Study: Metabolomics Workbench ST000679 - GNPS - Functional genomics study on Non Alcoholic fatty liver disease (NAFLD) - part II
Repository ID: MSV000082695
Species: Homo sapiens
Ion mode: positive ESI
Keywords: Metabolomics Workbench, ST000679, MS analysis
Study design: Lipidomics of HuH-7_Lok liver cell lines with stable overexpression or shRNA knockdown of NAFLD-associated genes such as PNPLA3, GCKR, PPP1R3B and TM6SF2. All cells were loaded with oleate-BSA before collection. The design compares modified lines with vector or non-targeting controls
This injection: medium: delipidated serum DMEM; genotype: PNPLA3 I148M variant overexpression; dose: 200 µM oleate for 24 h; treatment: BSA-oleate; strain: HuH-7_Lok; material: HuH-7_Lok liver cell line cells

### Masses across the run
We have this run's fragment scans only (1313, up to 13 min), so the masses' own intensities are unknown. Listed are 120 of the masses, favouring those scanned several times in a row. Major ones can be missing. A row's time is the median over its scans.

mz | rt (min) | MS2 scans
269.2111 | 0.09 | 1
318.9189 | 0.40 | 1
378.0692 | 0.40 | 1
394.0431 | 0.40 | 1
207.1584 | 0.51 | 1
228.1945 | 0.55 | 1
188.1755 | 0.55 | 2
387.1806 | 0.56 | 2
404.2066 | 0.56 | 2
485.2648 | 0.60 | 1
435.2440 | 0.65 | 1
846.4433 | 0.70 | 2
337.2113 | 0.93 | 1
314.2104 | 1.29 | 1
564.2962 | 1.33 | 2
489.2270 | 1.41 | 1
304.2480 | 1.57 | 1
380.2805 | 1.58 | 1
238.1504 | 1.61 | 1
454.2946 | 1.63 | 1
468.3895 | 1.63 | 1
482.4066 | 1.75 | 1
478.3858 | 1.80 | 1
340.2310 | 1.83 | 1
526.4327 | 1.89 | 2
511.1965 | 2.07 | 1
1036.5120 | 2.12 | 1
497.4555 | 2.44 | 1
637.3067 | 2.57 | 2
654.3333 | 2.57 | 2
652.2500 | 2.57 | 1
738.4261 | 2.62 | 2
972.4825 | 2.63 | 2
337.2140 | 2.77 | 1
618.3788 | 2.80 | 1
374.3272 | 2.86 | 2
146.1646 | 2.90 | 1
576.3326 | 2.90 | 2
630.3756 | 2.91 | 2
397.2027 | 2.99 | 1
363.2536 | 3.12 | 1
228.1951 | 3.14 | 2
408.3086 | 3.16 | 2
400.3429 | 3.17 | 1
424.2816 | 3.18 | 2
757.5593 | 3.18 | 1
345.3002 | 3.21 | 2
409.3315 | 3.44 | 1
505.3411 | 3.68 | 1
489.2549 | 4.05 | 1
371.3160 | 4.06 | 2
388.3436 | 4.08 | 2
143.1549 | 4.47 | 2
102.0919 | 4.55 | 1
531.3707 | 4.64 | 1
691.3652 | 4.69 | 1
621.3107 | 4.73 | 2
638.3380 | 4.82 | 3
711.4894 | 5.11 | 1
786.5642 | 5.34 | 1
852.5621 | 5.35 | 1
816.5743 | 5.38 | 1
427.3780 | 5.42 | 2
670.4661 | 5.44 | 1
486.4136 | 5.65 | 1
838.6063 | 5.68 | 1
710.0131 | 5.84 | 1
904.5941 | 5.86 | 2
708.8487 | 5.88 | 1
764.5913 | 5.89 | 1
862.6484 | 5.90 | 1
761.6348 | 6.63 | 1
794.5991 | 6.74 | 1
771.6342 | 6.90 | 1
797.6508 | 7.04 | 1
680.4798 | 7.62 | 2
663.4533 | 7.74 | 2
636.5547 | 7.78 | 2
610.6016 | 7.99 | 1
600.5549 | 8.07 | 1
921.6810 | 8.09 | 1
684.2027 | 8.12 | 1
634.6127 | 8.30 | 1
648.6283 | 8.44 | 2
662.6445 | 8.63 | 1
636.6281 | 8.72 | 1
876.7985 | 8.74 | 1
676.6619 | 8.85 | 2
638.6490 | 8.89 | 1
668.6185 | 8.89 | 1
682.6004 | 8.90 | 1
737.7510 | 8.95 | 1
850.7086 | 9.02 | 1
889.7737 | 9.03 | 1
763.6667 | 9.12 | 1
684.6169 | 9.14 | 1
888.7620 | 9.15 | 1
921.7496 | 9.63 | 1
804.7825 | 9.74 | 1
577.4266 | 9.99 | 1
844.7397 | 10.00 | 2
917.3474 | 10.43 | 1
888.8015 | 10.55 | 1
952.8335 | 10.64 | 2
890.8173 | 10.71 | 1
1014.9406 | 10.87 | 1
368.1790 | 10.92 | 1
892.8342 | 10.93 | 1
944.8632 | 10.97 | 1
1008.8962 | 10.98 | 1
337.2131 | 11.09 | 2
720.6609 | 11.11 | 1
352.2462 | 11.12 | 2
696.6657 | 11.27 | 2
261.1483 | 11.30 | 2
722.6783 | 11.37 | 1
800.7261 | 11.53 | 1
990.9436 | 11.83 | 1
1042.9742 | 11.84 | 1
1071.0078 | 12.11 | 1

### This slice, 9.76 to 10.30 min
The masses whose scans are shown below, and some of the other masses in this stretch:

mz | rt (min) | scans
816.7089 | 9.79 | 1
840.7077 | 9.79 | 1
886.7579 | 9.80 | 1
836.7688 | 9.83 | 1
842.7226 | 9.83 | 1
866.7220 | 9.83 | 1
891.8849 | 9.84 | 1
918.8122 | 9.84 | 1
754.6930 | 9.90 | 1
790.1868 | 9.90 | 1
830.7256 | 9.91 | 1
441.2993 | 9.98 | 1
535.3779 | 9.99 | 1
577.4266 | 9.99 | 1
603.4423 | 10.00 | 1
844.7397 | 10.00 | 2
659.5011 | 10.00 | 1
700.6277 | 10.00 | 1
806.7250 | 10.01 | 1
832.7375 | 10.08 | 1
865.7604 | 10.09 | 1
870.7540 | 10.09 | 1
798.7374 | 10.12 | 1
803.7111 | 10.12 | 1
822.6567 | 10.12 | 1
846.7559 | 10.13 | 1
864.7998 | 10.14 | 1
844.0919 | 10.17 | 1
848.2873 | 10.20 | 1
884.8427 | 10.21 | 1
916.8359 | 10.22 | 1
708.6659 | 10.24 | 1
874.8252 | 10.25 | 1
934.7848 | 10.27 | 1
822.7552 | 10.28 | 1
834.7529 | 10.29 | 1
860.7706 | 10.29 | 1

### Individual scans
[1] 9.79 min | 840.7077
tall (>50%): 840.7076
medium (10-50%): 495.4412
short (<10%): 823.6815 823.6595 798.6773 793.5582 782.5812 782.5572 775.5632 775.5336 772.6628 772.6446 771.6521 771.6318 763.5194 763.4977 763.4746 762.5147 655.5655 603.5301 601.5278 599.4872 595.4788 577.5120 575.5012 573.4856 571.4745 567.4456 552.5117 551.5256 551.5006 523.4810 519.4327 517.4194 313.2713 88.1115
Tentative composition C53H94NO6+.
Peak formulas, by exact mass:
313.2713 = C19H37O3+
495.4412 = C31H59O4+
551.5006 = C35H67O4+
552.5117 = C38H66NO+
567.4456 = C33H61NO6+•
571.4745 = C37H63O4+
573.4856 = C37H65O4+
575.5012 = C37H67O4+
595.4788 = C35H65NO6+•
599.4872 = C38H65NO4+•
603.5301 = C39H71O4+
655.5655 = C43H75O4+
771.6318 = C48H85NO6+•
771.6521 = C49H87O6+ (loss of C4H7N)
772.6446 = C48H86NO6+ (loss of C5H8)
772.6628 = C52H86NO3+
798.6773 = C51H90O6+•
823.6815 = C53H91O6+ (loss of NH3)
840.7076 = precursor

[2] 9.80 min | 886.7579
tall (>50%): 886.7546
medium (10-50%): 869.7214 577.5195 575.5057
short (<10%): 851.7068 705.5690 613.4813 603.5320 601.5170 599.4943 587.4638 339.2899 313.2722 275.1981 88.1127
Tentative composition C55H100NO7+.
Peak formulas, by exact mass:
339.2899 = C21H39O3+
575.5057 = C37H67O4+
577.5195 = C37H69O4+
587.4638 = C37H63O5+
601.5170 = C39H69O4+
603.5320 = C39H71O4+
613.4813 = C39H65O5+
705.5690 = C43H77O7+
851.7068 = C55H95O6+ (loss of H2O + NH3)
869.7214 = C55H97O7+ (loss of NH3)
886.7546 = precursor

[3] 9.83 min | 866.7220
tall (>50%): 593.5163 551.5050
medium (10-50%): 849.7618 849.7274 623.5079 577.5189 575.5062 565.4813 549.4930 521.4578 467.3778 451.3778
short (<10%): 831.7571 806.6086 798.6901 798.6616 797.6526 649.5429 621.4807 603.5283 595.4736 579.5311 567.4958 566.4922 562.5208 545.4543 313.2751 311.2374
Composition C53H97NNaO6+; not identified further. This ion alone may not settle the call.
Peak formulas, by exact mass:
313.2751 = C19H37O3+
467.3778 = C31H49NO2+•
575.5062 = C37H67O4+
593.5163 = C37H69O5+
595.4736 = C37H64NaO4+
621.4807 = C39H66NaO4+

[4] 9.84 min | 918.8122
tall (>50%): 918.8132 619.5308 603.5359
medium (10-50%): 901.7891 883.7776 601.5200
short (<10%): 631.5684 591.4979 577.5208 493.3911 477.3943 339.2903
Tentative composition C57H108NO7+.
Peak formulas, by exact mass:
477.3943 = C30H53O4+
591.4979 = C37H67O5+
601.5200 = C39H69O4+
603.5359 = C39H71O4+
619.5308 = C39H71O5+
883.7776 = C57H103O6+ (loss of H2O + NH3)
901.7891 = C57H105O7+ (loss of NH3)
918.8132 = precursor

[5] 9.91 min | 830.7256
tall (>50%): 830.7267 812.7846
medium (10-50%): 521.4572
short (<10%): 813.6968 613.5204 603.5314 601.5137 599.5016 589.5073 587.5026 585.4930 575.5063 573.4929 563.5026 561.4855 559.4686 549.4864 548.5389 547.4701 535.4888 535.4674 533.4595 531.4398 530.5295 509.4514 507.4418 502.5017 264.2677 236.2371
Tentative composition C52H96NO6+.

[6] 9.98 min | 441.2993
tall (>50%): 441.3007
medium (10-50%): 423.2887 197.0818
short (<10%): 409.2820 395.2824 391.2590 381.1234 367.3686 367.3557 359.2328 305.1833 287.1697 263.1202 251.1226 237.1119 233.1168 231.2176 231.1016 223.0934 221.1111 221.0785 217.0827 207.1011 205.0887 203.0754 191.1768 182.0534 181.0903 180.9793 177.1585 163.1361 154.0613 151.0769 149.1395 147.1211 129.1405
Tentative composition C28H41O4+. This spectrum alone may not be enough to confirm it.
Candidates for C28H40O4 [M+H]+, with the chance of each:
CC(=O)C1=C(O)C2(CC=C(C)C)CC(CC=C(C)C)C(C)(C)C(CC=C(C)C)(C1=O)C2=O, p=0.12
none of these, p=0.88
Peak formulas, by exact mass:
154.0613 = C8H10O3+•
197.0818 = C10H13O4+
207.1011 = C12H15O3+
231.1016 = C14H15O3+
233.1168 = C14H17O3+
237.1119 = C13H17O4+
423.2887 = C28H39O3+ (loss of H2O)
441.3007 = precursor

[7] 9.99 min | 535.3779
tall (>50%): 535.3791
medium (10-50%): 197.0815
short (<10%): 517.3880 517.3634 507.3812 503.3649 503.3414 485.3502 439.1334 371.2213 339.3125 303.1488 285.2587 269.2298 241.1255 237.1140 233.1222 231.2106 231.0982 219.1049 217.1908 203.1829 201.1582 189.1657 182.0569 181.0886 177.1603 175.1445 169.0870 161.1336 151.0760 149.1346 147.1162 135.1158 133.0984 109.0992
Formula candidates: C27H55N2O6S+ 0.65. Top candidate: [M+H]+ of C27H54N2O6S. If C27H55N2O6S+: assigned ions: 517.3634 C27H53N2O5S+, 507.3812 C26H55N2O5S+, 371.2213 C15H35N2O6S+, 285.2587 C21H33+, 269.2298 C17H33S+, 241.1255 C13H21O2S+, 237.1140 C10H21O4S+, 233.1222 C11H21O3S+, 217.1908 C11H25N2O2+, 197.0815 C10H13O4+, 189.1657 C11H25S+, 175.1445 C8H19N2O2+, 169.0870 C9H13O3+, 161.1336 C12H17+, 151.0760 C9H11O2+.

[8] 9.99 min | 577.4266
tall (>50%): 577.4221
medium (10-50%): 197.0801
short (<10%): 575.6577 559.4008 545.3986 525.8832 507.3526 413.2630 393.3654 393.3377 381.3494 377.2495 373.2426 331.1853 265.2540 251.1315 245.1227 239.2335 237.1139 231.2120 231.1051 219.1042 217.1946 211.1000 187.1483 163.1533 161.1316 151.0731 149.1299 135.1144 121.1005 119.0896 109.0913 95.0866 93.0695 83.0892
Mass differences fit CH4O to 545.3986. Fragments with one fitting formula: 95.0866 C7H11+.

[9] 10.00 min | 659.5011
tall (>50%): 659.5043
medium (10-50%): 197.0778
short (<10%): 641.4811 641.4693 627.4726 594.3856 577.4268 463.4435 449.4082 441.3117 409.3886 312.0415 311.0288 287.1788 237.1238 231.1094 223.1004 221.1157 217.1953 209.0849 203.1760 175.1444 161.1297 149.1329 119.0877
Mass differences fit CH4O to 627.4726. Fragments with one fitting formula: 149.1329 C11H17+.

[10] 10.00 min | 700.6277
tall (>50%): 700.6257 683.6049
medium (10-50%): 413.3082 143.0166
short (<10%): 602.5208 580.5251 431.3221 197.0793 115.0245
Tentatively octadecyl 3-(3-octadecoxy-3-oxopropyl)sulfanylpropanoate, CCCCCCCCCCCCCCCCCCOC(=O)CCSCCC(=O)OCCCCCCCCCCCCCCCCCC or a related isomer (C42H82O4S, [M+NH4]+).
Peak formulas, by exact mass:
143.0166 = C6H7O2S+
602.5208 = C35H72NO4S+ (loss of C7H14)
683.6049 = C42H83O4S+ (loss of NH3)
700.6257 = precursor

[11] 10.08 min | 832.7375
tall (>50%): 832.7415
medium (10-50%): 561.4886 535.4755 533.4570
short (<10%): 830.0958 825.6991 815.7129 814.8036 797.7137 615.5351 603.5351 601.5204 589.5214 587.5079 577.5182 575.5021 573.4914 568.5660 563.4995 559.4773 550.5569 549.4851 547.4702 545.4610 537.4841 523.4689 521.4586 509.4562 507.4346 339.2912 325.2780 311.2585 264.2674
Composition C52H98NO6+; not identified further.
Peak formulas, by exact mass:
339.2912 = C21H39O3+
509.4562 = C32H61O4+
521.4586 = C33H61O4+
533.4570 = C34H61O4+
535.4755 = C34H63O4+
537.4841 = C34H65O4+
547.4702 = C35H63O4+
549.4851 = C35H65O4+
550.5569 = C36H72NO2+
561.4886 = C36H65O4+
563.4995 = C36H67O4+
573.4914 = C37H65O4+
575.5021 = C37H67O4+
577.5182 = C37H69O4+
589.5214 = C38H69O4+
601.5204 = C39H69O4+
603.5351 = C39H71O4+
815.7129 = C52H95O6+ (loss of NH3)
832.7415 = precursor

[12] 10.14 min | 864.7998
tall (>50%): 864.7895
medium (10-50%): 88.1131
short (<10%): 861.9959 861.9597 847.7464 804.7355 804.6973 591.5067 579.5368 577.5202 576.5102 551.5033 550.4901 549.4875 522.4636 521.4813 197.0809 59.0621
Composition C54H106NO6+; not identified further. Class: Glycerolipids.
Peak formulas, by exact mass:
197.0809 = C10H13O4+
549.4875 = C35H65O4+
551.5033 = C35H67O4+
577.5202 = C37H69O4+
579.5368 = C37H71O4+

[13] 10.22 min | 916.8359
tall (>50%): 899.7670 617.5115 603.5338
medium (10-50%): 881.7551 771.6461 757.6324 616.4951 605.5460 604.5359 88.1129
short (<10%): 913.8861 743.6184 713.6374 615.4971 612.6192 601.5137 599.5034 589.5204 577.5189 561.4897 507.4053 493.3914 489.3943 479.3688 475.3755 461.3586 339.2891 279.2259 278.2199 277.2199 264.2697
Composition C58H110NO6+; not identified further.
Peak formulas, by exact mass:
339.2891 = C21H39O3+
475.3755 = C30H51O4+
489.3943 = C31H53O4+
507.4053 = C31H55O5+
577.5189 = C37H69O4+
603.5338 = C39H71O4+
605.5460 = C39H73O4+
617.5115 = C39H69O5+

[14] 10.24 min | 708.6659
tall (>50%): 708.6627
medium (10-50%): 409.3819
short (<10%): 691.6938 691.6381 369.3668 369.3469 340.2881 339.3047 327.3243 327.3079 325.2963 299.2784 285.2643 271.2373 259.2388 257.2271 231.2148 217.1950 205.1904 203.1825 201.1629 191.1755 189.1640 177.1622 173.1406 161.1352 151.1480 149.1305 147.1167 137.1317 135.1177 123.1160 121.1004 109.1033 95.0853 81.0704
Composition C48H86NO2+; not identified further.
Peak formulas, by exact mass:
81.0704 = C6H9+
95.0853 = C7H11+
121.1004 = C9H13+
123.1160 = C9H15+
135.1177 = C10H15+
137.1317 = C10H17+
147.1167 = C11H15+
151.1480 = C11H19+
189.1640 = C14H21+
201.1629 = C15H21+
217.1950 = C16H25+
257.2271 = C19H29+
327.3243 = C21H43O2+
339.3047 = C25H39+
409.3819 = C30H49+
691.6381 = C48H83O2+ (loss of NH3)
708.6627 = precursor

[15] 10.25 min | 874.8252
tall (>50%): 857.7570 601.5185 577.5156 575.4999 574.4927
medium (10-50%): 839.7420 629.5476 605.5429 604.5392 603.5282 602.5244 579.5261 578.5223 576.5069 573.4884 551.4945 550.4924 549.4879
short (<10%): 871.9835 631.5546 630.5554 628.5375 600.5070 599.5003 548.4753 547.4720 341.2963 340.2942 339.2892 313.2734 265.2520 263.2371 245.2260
Tentative composition C56H108NO5+.
Peak formulas, by exact mass:
263.2371 = C18H31O+
313.2734 = C19H37O3+
339.2892 = C21H39O3+
549.4879 = C35H65O4+
574.4927 = C37H66O4+•
575.4999 = C37H67O4+
576.5069 = C37H68O4+•
577.5156 = C37H69O4+
604.5392 = C39H72O4+•

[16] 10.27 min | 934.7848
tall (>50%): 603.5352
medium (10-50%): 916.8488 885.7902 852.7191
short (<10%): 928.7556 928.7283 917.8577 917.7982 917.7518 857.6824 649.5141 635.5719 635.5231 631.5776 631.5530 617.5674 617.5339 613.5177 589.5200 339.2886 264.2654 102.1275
Ion C60H104NO6+, likely [M+NH4]+ of C60H100O6; structure open.
Peak formulas, by exact mass:
589.5200 = C38H69O4+
603.5352 = C39H71O4+
631.5776 = C45H75O+
852.7191 = C58H94NO3+

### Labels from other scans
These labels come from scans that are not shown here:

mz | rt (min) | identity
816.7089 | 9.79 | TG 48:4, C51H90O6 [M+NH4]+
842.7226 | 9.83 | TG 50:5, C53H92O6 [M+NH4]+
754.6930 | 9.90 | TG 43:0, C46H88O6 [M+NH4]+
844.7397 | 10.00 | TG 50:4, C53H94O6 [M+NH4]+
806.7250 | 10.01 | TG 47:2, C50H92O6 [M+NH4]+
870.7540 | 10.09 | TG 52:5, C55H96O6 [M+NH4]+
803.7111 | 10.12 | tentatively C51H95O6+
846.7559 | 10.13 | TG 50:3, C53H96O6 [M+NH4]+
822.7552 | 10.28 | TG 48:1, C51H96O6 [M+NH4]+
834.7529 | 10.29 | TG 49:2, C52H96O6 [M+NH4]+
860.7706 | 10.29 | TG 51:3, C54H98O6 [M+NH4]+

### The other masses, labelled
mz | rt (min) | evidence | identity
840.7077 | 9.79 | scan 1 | tentatively C53H94NO6+
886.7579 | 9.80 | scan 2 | tentatively C55H100NO7+
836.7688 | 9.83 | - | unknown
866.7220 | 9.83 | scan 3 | probably C53H97NNaO6+
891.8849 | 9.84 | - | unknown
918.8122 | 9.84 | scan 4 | tentatively C57H108NO7+
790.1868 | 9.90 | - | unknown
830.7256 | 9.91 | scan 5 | tentatively C52H96NO6+
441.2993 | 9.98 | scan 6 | tentatively C28H41O4+
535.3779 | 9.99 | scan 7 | unknown
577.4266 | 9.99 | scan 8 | unknown
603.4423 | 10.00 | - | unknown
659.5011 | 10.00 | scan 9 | unknown
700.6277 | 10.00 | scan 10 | tentatively octadecyl 3-(3-octadecoxy-3-oxopropyl)sulfanylpropanoate or an isomer, C42H82O4S [M+NH4]+, usually a lab contaminant
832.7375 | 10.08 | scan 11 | C52H98NO6+
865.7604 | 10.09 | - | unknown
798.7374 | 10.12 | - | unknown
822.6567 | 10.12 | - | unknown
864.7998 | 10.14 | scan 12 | C54H106NO6+
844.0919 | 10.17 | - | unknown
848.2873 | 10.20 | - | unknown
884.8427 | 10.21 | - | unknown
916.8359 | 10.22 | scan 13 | C58H110NO6+
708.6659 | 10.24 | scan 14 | C48H86NO2+
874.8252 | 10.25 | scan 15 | tentatively C56H108NO5+
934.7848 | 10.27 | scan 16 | probably C60H100O6 [M+NH4]+